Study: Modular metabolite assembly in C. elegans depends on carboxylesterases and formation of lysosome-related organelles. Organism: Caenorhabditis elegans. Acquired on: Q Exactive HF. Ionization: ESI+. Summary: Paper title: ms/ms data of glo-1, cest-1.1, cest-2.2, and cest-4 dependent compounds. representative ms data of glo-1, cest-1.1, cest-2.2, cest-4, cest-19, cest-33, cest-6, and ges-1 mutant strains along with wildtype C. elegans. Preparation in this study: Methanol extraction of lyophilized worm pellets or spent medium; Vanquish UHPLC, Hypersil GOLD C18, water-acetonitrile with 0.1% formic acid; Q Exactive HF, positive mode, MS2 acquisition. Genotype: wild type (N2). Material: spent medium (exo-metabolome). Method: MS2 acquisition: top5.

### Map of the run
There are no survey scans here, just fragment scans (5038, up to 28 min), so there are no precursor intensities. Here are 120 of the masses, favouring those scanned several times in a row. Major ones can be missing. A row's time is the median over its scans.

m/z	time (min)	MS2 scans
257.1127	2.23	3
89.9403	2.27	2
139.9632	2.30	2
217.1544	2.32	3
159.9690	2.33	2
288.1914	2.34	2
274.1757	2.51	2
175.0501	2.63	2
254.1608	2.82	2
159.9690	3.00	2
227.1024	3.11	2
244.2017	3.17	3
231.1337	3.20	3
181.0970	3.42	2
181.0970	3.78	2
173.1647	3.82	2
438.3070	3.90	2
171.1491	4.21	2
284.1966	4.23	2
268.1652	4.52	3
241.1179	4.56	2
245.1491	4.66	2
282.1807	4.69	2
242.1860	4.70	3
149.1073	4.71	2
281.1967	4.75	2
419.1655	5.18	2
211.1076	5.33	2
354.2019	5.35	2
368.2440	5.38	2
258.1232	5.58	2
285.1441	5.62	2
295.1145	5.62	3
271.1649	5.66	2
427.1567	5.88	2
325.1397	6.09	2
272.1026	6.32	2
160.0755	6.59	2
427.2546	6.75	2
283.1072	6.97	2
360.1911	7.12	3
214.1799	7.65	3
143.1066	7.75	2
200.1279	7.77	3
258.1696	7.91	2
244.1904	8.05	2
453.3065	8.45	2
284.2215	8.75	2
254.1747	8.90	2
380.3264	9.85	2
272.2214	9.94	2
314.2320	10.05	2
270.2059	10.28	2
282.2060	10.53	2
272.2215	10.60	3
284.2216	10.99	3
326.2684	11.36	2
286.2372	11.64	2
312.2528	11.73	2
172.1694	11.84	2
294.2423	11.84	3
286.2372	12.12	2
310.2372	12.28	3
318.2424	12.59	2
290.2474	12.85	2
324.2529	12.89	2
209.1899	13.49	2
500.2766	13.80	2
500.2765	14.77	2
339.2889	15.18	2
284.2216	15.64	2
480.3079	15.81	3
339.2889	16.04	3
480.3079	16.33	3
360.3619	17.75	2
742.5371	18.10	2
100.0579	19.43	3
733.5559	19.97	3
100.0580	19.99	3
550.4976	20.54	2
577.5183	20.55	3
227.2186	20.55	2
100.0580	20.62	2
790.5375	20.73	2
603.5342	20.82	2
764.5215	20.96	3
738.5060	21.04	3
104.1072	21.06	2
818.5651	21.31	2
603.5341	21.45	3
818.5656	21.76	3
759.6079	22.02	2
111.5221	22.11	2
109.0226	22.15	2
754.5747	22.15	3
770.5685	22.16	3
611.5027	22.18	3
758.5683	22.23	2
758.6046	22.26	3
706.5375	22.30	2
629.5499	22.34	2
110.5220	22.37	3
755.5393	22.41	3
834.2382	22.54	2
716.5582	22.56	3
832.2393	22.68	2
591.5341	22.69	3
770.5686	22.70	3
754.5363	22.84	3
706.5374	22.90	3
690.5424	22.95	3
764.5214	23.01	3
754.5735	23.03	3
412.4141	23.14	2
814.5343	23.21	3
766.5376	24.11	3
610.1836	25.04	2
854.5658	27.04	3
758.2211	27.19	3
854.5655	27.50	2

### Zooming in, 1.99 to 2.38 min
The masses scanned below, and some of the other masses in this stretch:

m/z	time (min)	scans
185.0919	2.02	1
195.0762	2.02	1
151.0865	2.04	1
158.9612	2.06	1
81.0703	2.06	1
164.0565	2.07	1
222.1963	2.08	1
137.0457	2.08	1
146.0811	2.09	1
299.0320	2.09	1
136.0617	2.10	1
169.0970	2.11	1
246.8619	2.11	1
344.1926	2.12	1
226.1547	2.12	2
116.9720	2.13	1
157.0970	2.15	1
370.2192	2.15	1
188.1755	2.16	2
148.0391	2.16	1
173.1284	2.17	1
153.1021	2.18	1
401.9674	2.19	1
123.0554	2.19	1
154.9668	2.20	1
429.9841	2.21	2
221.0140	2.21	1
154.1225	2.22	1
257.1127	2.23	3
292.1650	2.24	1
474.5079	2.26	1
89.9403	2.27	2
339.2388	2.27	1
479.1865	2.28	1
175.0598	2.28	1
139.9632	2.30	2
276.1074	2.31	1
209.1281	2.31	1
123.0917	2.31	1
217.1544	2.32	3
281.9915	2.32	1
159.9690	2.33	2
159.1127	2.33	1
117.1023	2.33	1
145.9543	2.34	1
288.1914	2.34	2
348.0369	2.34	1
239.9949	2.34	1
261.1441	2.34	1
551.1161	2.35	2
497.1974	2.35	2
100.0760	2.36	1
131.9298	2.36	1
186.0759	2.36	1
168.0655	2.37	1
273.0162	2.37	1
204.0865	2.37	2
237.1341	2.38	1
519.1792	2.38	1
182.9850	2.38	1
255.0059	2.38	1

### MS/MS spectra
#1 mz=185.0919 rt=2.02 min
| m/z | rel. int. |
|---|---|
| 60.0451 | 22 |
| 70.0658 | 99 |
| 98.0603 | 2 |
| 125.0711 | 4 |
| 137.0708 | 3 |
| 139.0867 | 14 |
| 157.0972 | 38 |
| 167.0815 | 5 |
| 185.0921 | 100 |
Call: The ion is C8H13N2O3+. Likely class: Carboxylic acids and derivatives.
Peaks: 60.0451 C2H6NO+ (C6H7NO2 lost); 70.0658 C4H8N+ (C4H5NO3 lost); 125.0711 C6H9N2O+ (C2H4O2 lost); 139.0867 C7H11N2O+ (CH2O2 lost); 157.0972 C7H13N2O2+ (CO lost); 167.0815 C8H11N2O2+ (H2O lost); 185.0921 precursor
Candidates for C8H12N2O3 [M+H]+, with the chance of each: O=C1NC(CO)C(=O)N2CCCC12 (0.47); not listed (0.53)

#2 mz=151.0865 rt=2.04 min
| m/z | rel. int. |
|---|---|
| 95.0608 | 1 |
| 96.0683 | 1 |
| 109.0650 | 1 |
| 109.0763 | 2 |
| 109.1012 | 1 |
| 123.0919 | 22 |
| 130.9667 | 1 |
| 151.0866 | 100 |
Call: C8H11N2O+; most likely C8H10N2O as [M+H]+. No structure assigned.
Peaks: 95.0608 C5H7N2+ (C3H4O lost); 109.0763 C6H9N2+ (C2H2O lost); 123.0919 C7H11N2+ (CO lost); 151.0866 precursor
Candidates for C8H10N2O [M+H]+, with the chance of each: 3,6-dimethyl-2,4-dihydropyrrolo[3,2-b]pyrrol-5-ol, CC1=c2[nH]c(O)c(C)c2=NC1 (0.14); 1-(5,6-dimethylpyrazin-2-yl)ethenol, C=C(O)c1cnc(C)c(C)n1 (0.03); not listed (0.83)

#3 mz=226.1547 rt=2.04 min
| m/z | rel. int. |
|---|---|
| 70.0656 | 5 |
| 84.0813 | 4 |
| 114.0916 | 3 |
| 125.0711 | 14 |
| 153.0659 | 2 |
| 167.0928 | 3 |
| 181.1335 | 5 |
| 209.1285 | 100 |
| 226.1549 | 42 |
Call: C11H20N3O2+; most likely C11H19N3O2 as [M+H]+. No structure assigned. Likely class: Carboxylic acids and derivatives.
Peaks: 70.0656 C4H8N+ (C7H12N2O2 lost); 125.0711 C6H9N2O+ (C5H11NO lost); 181.1335 C10H17N2O+ (CH3NO lost); 209.1285 C11H17N2O2+ (NH3 lost); 226.1549 precursor
Candidates for C11H19N3O2 [M+H]+, with the chance of each: NCCCCC1NC(=O)C2CCCN2C1=O (0.40); not listed (0.60)

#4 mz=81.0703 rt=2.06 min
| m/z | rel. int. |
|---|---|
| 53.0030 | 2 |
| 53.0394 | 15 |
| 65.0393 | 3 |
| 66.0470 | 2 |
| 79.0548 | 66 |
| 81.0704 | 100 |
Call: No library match. Formula: undetermined. Losses from the precursor: C2H4 to 53.0394. Low-mass fragments fit 79.0548 C6H7+.

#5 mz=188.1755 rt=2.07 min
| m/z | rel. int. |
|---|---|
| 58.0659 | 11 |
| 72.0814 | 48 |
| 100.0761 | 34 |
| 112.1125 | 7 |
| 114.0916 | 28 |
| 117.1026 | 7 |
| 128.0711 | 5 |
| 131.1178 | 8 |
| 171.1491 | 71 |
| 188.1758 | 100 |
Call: The ion is C9H22N3O+. Likely class: Carboximidic acids and derivatives.
Peaks: 58.0659 C3H8N+ (C6H14N2O lost); 72.0814 C4H10N+ (C5H12N2O lost); 100.0761 C5H10NO+ (C4H12N2 lost); 112.1125 C7H14N+ (C2H8N2O lost); 114.0916 C6H12NO+ (C3H10N2 lost); 117.1026 C5H13N2O+ (C4H9N lost); 131.1178 C6H15N2O+ (C3H7N lost); 171.1491 C9H19N2O+ (NH3 lost); 188.1758 precursor

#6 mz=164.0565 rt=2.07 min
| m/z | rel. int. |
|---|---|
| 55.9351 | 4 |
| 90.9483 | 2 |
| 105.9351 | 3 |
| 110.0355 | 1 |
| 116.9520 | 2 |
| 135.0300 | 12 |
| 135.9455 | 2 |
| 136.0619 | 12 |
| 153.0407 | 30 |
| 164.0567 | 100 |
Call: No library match. Formula: undetermined. Losses from the precursor: CO to 136.0619. Low-mass fragments fit 136.0619 C5H6N5+, 135.0300 C5H3N4O+. Possible markers: 136.0619 (protonated adenine).

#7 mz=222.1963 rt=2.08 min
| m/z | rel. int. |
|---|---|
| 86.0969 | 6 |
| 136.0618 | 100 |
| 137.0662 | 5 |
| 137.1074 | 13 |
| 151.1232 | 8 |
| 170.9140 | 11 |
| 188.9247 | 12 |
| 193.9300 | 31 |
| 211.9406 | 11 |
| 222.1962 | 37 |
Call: Tentative composition C13H24N3+. This spectrum alone may not be enough to confirm it. Some main peaks are unassigned, so the spectrum may be mixed.

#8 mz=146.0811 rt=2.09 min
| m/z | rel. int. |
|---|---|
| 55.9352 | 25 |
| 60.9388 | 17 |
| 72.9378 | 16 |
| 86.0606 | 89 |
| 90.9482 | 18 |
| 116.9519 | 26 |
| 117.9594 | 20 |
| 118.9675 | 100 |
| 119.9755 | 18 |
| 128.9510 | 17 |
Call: C6H12NO3+; most likely C6H11NO3 as [M+H]+. No structure assigned. Some main peaks are unassigned, so the spectrum may be mixed.

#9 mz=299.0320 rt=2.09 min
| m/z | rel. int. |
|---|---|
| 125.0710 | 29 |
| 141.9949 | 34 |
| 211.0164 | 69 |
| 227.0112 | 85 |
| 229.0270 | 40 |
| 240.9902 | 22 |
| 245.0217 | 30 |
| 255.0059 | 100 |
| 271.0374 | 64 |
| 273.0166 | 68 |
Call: Reads as iron adduct ion (FeC10H15N2O5+).

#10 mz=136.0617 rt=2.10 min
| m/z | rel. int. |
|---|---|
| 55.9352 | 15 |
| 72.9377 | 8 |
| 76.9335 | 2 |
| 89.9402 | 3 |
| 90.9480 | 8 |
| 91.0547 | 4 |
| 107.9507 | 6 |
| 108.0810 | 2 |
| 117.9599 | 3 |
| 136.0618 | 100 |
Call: Reads as inorganic or metal-containing ion.

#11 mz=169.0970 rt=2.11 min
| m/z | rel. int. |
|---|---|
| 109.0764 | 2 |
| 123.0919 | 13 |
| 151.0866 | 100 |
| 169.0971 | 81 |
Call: C8H13N2O2+; most likely C8H12N2O2 as [M+H]+. No structure assigned. Likely class: Azoles.
Peaks: 123.0919 C7H11N2+ (CH2O2 lost); 151.0866 C8H11N2O+ (H2O lost); 169.0971 precursor

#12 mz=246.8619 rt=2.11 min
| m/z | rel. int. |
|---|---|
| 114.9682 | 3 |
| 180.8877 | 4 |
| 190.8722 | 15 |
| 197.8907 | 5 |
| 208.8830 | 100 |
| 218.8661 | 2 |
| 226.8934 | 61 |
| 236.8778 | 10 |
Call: Reads as inorganic or metal-containing ion.

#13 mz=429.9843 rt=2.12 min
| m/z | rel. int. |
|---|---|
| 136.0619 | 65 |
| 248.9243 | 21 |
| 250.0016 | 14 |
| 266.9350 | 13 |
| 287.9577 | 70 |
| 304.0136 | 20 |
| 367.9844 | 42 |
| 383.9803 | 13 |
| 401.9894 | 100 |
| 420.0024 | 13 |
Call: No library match. Formula: undetermined. Losses from the precursor: CH2O2 to 383.9803. Low-mass fragments fit 136.0619 C5H6N5+. Possible markers: 136.0619 (protonated adenine).

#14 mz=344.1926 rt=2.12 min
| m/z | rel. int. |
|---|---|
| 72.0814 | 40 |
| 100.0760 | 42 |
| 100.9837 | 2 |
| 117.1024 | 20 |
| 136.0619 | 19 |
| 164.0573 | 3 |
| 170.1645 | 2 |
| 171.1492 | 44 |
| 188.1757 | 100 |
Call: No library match. Tentative formulas, best first: C14H26N5O5+ 0.60. The first would be C14H25N5O5 as [M+H]+. Assuming C14H26N5O5+: assigned product ions: 188.1757 C9H22N3O+, 171.1492 C9H19N2O+, 136.0619 C5H6N5+, 117.1024 C5H13N2O+, 100.0760 C5H10NO+, 72.0814 C4H10N+.

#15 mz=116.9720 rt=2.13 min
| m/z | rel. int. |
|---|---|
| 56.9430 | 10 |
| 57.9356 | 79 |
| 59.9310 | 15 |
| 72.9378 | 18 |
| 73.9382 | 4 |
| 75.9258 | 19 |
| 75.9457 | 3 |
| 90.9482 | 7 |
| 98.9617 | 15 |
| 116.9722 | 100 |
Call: Reads as inorganic or metal-containing ion.

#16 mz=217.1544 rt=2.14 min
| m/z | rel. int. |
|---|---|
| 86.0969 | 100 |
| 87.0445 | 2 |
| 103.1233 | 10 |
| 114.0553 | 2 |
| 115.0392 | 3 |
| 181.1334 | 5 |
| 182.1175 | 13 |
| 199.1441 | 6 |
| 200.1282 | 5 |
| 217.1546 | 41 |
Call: C10H21N2O3+; most likely C10H20N2O3 as [M+H]+. No structure assigned.
Peaks: 86.0969 C5H12N+ (C5H9NO3 lost); 103.1233 C5H15N2+ (C5H6O3 lost); 181.1334 C10H17N2O+ (2 H2O lost); 182.1175 C10H16NO2+ (H2O + NH3 lost); 199.1441 C10H19N2O2+ (H2O lost); 200.1282 C10H18NO3+ (NH3 lost); 217.1546 precursor
Candidates for C10H20N2O3 [M+H]+, with the chance of each: 5-(5-aminopentylamino)-5-oxopentanoic acid, NCCCCCNC(=O)CCCC(=O)O (in silico) (0.19); not listed (0.81)

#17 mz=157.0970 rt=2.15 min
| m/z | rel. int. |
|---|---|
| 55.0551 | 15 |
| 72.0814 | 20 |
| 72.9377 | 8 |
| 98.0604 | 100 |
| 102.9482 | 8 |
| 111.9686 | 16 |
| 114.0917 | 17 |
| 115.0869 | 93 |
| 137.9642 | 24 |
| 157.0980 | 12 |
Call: C7H13N2O2+; most likely C7H12N2O2 as [M+H]+. No structure assigned.
Peaks: 55.0551 C4H7+ (C3H6N2O2 lost); 72.0814 C4H10N+ (C3H3NO2 lost); 98.0604 C5H8NO+ (C2H5NO lost); 114.0917 C6H12NO+ (HNCO lost); 115.0869 C5H11N2O+ (C2H2O lost); 157.0980 precursor

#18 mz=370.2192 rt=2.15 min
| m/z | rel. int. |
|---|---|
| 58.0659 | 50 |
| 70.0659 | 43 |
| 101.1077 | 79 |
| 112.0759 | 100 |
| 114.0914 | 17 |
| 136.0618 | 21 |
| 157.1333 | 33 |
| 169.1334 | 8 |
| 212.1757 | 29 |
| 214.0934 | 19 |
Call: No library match. Formula: undetermined. Low-mass fragments fit 136.0618 C5H6N5+, 114.0914 C6H12NO+, 112.0759 C6H10NO+, 101.1077 C5H13N2+, 70.0659 C4H8N+. Possible markers: 136.0618 (protonated adenine), 70.0659 (proline immonium).

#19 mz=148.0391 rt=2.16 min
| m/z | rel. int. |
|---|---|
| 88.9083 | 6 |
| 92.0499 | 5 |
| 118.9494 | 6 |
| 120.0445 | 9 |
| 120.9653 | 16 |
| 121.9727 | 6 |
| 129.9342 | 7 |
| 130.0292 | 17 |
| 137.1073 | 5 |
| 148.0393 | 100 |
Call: The ion is C8H6NO2+.

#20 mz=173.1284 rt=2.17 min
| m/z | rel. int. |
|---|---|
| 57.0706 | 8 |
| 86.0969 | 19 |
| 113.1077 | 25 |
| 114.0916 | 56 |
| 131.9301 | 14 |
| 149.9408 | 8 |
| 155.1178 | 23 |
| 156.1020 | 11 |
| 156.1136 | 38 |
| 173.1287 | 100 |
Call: C8H17N2O2+; most likely C8H16N2O2 as [M+H]+. No structure assigned.
Peaks: 57.0706 C4H9+ (C4H8N2O2 lost); 86.0969 C5H12N+ (C3H5NO2 lost); 113.1077 C6H13N2+ (C2H4O2 lost); 114.0916 C6H12NO+ (C2H5NO lost); 155.1178 C8H15N2O+ (H2O lost); 156.1020 C8H14NO2+ (NH3 lost); 173.1287 precursor
Candidates for C8H16N2O2 [M+H]+, with the chance of each: CC(=O)C(=O)NCCCCCN (in silico) (0.12); N-(4-aminobutyl)-3-oxobutanamide, CC(=O)CC(=O)NCCCCN (0.04); not listed (0.84)

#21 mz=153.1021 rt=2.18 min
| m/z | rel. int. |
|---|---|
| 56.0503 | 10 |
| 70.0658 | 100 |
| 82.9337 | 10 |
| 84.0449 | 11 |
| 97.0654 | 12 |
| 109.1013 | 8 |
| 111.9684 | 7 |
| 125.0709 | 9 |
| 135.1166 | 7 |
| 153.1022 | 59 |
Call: The ion is C8H13N2O+.
Peaks: 56.0503 C3H6N+ (C5H7NO lost); 70.0658 C4H8N+ (C4H5NO lost); 84.0449 C4H6NO+ (C4H7N lost); 97.0654 C6H9O+ (C2H4N2 lost); 125.0709 C6H9N2O+ (C2H4 lost); 153.1022 precursor

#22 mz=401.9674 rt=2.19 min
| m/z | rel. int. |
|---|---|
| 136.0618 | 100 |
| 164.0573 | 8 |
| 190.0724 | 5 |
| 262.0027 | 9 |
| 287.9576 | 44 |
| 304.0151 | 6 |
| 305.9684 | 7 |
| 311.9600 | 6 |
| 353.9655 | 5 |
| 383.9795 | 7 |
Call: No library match. Formula: undetermined. Low-mass fragments fit 164.0573 C6H6N5O+, 136.0618 C5H6N5+. Possible markers: 136.0618 (protonated adenine).

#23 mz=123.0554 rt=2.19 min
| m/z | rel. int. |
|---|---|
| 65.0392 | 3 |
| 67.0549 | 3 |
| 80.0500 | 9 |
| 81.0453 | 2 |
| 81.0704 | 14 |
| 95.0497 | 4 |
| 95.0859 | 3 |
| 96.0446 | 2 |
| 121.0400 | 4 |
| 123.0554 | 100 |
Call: The ion is C6H7N2O+.

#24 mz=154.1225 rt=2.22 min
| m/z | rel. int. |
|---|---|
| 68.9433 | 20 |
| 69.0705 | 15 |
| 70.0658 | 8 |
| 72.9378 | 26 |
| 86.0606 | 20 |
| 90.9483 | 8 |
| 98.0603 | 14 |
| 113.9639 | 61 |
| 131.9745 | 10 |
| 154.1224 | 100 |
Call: C9H16NO+; most likely C9H15NO as [M+H]+. No structure assigned.

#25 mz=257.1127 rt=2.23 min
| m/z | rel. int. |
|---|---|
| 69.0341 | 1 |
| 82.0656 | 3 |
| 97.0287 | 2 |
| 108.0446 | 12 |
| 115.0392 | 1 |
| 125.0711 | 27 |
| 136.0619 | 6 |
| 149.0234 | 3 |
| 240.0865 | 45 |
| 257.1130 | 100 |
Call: Tentatively 1-(beta-Ribofuranosyl)-1,4-dihydronicotinamide, NC(=O)C1=CN(C2OC(CO)C(O)C2O)C=CC1 (C11H16N2O5, [M+H]+).
Peaks: 82.0656 C5H8N+ (C6H9NO5 lost); 97.0287 C5H5O2+ (C6H12N2O3 lost); 108.0446 C6H6NO+ (C5H11NO4 lost); 125.0711 C6H9N2O+ (C5H8O4 lost); 149.0234 C8H5O3+; 240.0865 C11H14NO5+ (NH3 lost); 257.1130 precursor
Candidates for C11H16N2O5 [M+H]+, with the chance of each: 1-(beta-Ribofuranosyl)-1,4-dihydronicotinamide, NC(=O)C1=CN(C2OC(CO)C(O)C2O)C=CC1 (0.58); NC(=O)C1=CN(C2(O)COC(CO)C2O)C=CC1 (0.03); not listed (0.39)

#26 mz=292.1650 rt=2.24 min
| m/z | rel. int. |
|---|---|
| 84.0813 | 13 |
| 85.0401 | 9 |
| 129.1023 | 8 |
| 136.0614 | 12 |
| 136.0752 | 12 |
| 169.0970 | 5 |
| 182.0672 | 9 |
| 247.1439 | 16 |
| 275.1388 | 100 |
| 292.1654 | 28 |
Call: C15H22N3O3+; most likely C15H21N3O3 as [M+H]+. No structure assigned.

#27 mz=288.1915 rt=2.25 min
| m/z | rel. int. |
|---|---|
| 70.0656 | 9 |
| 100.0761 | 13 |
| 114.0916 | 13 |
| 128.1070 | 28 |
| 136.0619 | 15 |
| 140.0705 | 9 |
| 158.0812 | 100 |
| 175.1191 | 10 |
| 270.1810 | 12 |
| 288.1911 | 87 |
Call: Tentatively N1-succinyl,N8-acetylspermidine, CC(=O)NCCCCNCCCNC(=O)CCC(=O)O (C13H25N3O4, [M+H]+).
Peaks: 70.0656 C4H8N+; 100.0761 C5H10NO+ (C8H16N2O3 lost); 114.0916 C6H12NO+ (C7H14N2O3 lost); 128.1070 C7H14NO+ (C6H12N2O3 lost); 140.0705 C7H10NO2+ (C6H16N2O2 lost); 158.0812 C7H12NO3+ (C6H14N2O lost); 288.1911 precursor
Candidates for C13H25N3O4 [M+H]+, with the chance of each: N1-succinyl,N8-acetylspermidine, CC(=O)NCCCCNCCCNC(=O)CCC(=O)O (0.56); N1-acetyl,N8-succinylspermidine, CC(=O)NCCCNCCCCNC(=O)CCC(=O)O (0.10); not listed (0.34)

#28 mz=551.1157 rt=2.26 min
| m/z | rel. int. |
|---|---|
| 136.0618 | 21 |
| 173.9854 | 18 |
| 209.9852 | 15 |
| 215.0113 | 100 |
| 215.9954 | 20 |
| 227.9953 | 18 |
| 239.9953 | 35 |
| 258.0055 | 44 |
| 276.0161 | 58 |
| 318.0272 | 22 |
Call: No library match. Formula: undetermined. Low-mass fragments fit 136.0618 C5H6N5+. Possible markers: 136.0618 (protonated adenine).

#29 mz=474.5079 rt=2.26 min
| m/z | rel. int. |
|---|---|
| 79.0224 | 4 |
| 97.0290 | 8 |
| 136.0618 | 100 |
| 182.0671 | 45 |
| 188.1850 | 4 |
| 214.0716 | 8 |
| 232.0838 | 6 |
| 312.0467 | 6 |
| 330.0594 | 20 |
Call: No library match. Formula: undetermined. Low-mass fragments fit 136.0618 C5H6N5+, 97.0290 C5H5O2+. Possible markers: 136.0618 (protonated adenine).

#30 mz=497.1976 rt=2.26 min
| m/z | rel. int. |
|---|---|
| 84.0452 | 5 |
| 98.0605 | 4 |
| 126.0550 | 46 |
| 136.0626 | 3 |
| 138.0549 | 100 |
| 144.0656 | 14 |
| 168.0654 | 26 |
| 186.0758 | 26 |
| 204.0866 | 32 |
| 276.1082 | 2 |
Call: Putatively (NAG)(NAM)-None (C19H32N2O13, [M+H]+): CC(=O)NC1C(OC2C(CO)OC(O)C(NC(C)=O)C2OC(C)C(=O)O)OC(CO)C(O)C1O.
Peaks: 84.0452 C4H6NO+; 98.0605 C5H8NO+; 126.0550 C6H8NO2+; 138.0549 C7H8NO2+; 144.0656 C6H10NO3+; 168.0654 C8H10NO3+; 186.0758 C8H12NO4+; 204.0866 C8H14NO5+ HexNAc oxonium; 276.1082 C11H18NO7+ from *C1C(CO)OC(O)C(NC(C)=O)C1OC(C)C(=O)O

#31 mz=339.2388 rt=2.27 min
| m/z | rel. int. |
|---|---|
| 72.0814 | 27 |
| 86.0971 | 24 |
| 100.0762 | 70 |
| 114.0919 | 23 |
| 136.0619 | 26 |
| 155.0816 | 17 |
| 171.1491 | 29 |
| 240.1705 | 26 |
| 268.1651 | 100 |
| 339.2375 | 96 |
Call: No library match. Formula: undetermined. Low-mass fragments fit 155.0816 C7H11N2O2+, 136.0619 C5H6N5+, 114.0919 C6H12NO+, 100.0762 C5H10NO+, 86.0971 C5H12N+, 72.0814 C4H10N+. Possible markers: 136.0619 (protonated adenine), 86.0971 (leucine or isoleucine immonium).

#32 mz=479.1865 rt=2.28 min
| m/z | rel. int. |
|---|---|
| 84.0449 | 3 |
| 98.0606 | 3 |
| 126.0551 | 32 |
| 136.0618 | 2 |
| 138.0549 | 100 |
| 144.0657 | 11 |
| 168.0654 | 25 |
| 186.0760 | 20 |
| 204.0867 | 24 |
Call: Appears at about the same time as scan 30, and together they fit one molecule, C19H32N2O13, as [M+H]+ there and [M+H-H2O]+ here. Likely (NAG)(NAM)-None, CC(=O)NC1C(OC2C(CO)OC(O)C(NC(C)=O)C2OC(C)C(=O)O)OC(CO)C(O)C1O or a close isomer (C19H32N2O13, [M+H-H2O]+).
Peaks: 126.0551 C6H8NO2+; 138.0549 C7H8NO2+; 144.0657 C6H10NO3+; 168.0654 C8H10NO3+; 186.0760 C8H12NO4+; 204.0867 C8H14NO5+
Candidates, with the chance of each: (NAG)(NAM)-None, CC(=O)NC1C(OC2C(CO)OC(O)C(NC(C)=O)C2OC(C)C(=O)O)OC(CO)C(O)C1O as [M+H-H2O]+ (0.48); (NAG)(anNAM)-None, CC(=O)NC1C(OC2C3COC(O3)C(NC(C)=O)C2OC(C)C(=O)O)OC(CO)C(O)C1O as [M+H]+ (0.07); beta-MurNAc-(1->4)-GlcpNAc, CC(=O)NC1C(O)OC(CO)C(OC2OC(CO)C(O)C(OC(C)C(=O)O)C2NC(C)=O)C1O as [M+H-H2O]+ (0.07); CC(=O)NC1C(OC(=O)C(C)OC2C(O)C(CO)OC(O)C2NC(C)=O)OC(CO)C(O)C1O as [M+H-H2O]+ (0.03); not listed (0.35)

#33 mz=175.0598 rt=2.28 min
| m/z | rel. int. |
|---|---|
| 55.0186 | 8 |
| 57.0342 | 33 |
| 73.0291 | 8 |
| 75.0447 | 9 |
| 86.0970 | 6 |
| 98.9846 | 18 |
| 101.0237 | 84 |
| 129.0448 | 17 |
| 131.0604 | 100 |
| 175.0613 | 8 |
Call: Tentative composition C7H11O5+.

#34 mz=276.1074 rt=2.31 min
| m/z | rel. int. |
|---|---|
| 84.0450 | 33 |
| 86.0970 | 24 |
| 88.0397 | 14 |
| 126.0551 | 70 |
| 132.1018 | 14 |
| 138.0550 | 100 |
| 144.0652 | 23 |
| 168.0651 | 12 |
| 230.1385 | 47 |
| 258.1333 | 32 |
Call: The ion is C11H18NO7+.
Peaks: 84.0450 C4H6NO+ (C7H12O6 lost); 86.0970 C5H12N+ (C6H6O7 lost); 88.0397 C3H6NO2+ (C8H12O5 lost); 126.0551 C6H8NO2+ (C5H10O5 lost); 132.1018 C6H14NO2+ (C5H4O5 lost); 138.0550 C7H8NO2+ (C4H10O5 lost); 144.0652 C6H10NO3+ (C5H8O4 lost); 168.0651 C8H10NO3+ (C3H8O4 lost)
Candidates, with the chance of each: CC(O)=NC1C2OCC(O2)C(O)C1OC(C)C(=O)O as [M+H]+ (0.18); N-Acetylmuramic Acid, CC(=O)NC1C(O)OC(CO)C(O)C1OC(C)C(=O)O as [M+H-H2O]+ (0.16); not listed (0.66)

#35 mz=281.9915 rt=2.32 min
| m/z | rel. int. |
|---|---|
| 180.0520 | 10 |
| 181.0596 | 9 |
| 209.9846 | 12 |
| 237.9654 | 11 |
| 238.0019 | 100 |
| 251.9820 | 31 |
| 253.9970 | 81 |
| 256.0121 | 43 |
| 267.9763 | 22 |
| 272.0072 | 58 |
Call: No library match. Formula: undetermined. Losses from the precursor: CO to 253.9970, CH2O to 251.9820, CO2 to 238.0019.

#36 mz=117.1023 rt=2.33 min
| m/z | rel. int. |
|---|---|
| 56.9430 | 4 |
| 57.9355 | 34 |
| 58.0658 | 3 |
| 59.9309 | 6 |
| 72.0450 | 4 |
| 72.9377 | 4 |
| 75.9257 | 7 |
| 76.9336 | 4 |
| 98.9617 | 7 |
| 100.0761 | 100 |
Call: Tentative composition C5H13N2O+. Likely class: Carboxylic acids and derivatives. Possibly formed in the source.
Peaks: 72.0450 C3H6NO+ (C2H7N lost); 100.0761 C5H10NO+ (NH3 lost)

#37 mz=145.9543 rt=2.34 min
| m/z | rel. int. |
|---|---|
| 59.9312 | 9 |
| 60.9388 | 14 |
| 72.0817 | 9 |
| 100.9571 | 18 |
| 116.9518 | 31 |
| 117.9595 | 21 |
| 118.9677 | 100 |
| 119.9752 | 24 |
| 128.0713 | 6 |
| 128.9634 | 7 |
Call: Reads as inorganic or metal-containing ion.

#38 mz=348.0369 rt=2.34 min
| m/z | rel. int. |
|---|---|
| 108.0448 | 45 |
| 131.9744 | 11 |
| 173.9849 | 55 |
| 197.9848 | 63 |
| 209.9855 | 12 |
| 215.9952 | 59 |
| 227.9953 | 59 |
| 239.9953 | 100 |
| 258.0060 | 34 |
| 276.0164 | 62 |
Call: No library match. Tentative formulas, best first: C10H17NNaO7P2+ 0.26. Losses from the precursor: C5H8O4 to 215.9952. Low-mass fragments fit 108.0448 C6H6NO+.

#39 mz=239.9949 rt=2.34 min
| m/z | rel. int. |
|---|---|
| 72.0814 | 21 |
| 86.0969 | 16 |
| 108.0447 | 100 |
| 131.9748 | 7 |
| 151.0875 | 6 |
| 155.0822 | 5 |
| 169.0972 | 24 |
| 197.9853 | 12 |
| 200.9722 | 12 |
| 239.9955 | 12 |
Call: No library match. Formula: undetermined. Losses from the precursor: C2H2O to 197.9853.

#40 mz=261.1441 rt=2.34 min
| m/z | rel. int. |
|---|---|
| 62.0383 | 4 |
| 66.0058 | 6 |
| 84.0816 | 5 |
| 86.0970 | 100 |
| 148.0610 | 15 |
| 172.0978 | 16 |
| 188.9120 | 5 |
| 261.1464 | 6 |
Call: Likely Leu-Glu, CC(C)CC(N)C(=O)NC(CCC(=O)O)C(=O)O or a close isomer (C11H20N2O5, [M+H]+). Likely class: Carboxylic acids and derivatives.
Peaks: 84.0816 C5H10N+ (C6H11NO5 lost); 86.0970 C5H12N+ (C6H9NO5 lost); 148.0610 C5H10NO4+ (C6H11NO lost); 172.0978 C8H14NO3+ (C3H7NO2 lost); 261.1464 precursor

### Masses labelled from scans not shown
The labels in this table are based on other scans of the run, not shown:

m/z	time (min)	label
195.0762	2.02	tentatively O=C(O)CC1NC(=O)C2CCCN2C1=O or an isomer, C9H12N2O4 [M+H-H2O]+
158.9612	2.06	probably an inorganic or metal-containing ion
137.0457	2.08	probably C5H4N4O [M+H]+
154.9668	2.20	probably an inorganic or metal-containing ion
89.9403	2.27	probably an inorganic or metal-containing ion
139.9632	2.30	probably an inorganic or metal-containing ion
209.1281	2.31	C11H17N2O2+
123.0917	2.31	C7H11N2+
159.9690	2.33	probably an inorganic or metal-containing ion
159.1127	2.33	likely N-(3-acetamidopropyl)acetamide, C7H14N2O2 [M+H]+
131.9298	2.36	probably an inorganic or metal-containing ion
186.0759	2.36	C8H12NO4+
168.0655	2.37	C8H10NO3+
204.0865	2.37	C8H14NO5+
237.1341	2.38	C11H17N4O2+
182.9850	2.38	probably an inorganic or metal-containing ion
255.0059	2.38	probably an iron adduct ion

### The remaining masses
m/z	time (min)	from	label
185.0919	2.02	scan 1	C8H13N2O3+
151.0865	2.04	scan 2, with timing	probably [M+H-H2O]+ of the molecule that gives 169.0970 (C8H12N2O2)
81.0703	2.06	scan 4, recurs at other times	unassigned (perhaps background, or a peak's tail)
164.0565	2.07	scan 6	unassigned
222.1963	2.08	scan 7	tentatively C13H24N3+ (the spectrum may be mixed)
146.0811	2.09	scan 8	probably C6H11NO3 [M+H]+ (the spectrum may be mixed)
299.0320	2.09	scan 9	probably an iron adduct ion
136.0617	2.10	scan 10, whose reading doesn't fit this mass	unassigned
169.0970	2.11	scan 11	probably C8H12N2O2 [M+H]+
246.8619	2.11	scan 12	probably an inorganic or metal-containing ion
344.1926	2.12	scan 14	unassigned
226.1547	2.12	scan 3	probably C11H19N3O2 [M+H]+
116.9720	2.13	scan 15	probably an inorganic or metal-containing ion
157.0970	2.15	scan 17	probably C7H12N2O2 [M+H]+
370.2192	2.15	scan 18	unassigned
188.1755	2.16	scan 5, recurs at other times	C9H22N3O+ (perhaps background, or a peak's tail)
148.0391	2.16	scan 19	probably C8H6NO2+
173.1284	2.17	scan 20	probably C8H16N2O2 [M+H]+
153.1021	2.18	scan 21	C8H13N2O+
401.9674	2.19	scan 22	unassigned
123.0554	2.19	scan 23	probably C6H7N2O+
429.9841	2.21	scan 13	unassigned
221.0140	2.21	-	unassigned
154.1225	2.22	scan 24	probably C9H15NO [M+H]+
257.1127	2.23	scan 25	tentatively 1-(beta-Ribofuranosyl)-1,4-dihydronicotinamide, C11H16N2O5 [M+H]+
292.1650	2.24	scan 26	probably C15H21N3O3 [M+H]+
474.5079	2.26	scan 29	unassigned
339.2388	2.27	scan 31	unassigned
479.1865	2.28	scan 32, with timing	probably [M+H-H2O]+ of the molecule that gives 497.1974 (putatively (NAG)(NAM)-None)
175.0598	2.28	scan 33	tentatively C7H11O5+
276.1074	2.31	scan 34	C11H18NO7+
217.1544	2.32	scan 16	probably C10H20N2O3 [M+H]+
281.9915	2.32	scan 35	unassigned
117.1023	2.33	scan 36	tentatively C5H13N2O+
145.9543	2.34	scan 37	probably an inorganic or metal-containing ion
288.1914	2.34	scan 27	tentatively N1-succinyl,N8-acetylspermidine, C13H25N3O4 [M+H]+
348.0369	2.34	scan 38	unassigned
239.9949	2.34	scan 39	unassigned
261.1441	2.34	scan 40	likely Leu-Glu or an isomer, C11H20N2O5 [M+H]+
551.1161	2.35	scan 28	unassigned
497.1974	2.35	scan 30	putatively (NAG)(NAM)-None, C19H32N2O13 [M+H]+
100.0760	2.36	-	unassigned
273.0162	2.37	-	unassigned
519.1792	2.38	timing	probably [M+Na]+ of the molecule that gives 497.1974 (putatively (NAG)(NAM)-None)

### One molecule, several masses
- At 2.11 min, 2 masses probably come from one molecule, C8H12N2O2: 169.0970 [M+H]+ and 151.0865 [M+H-H2O]+.
- At 2.35 min, 3 masses probably come from one molecule, putatively (NAG)(NAM)-None (C19H32N2O13): 497.1974 [M+H]+, 519.1792 [M+Na]+ and 479.1865 [M+H-H2O]+.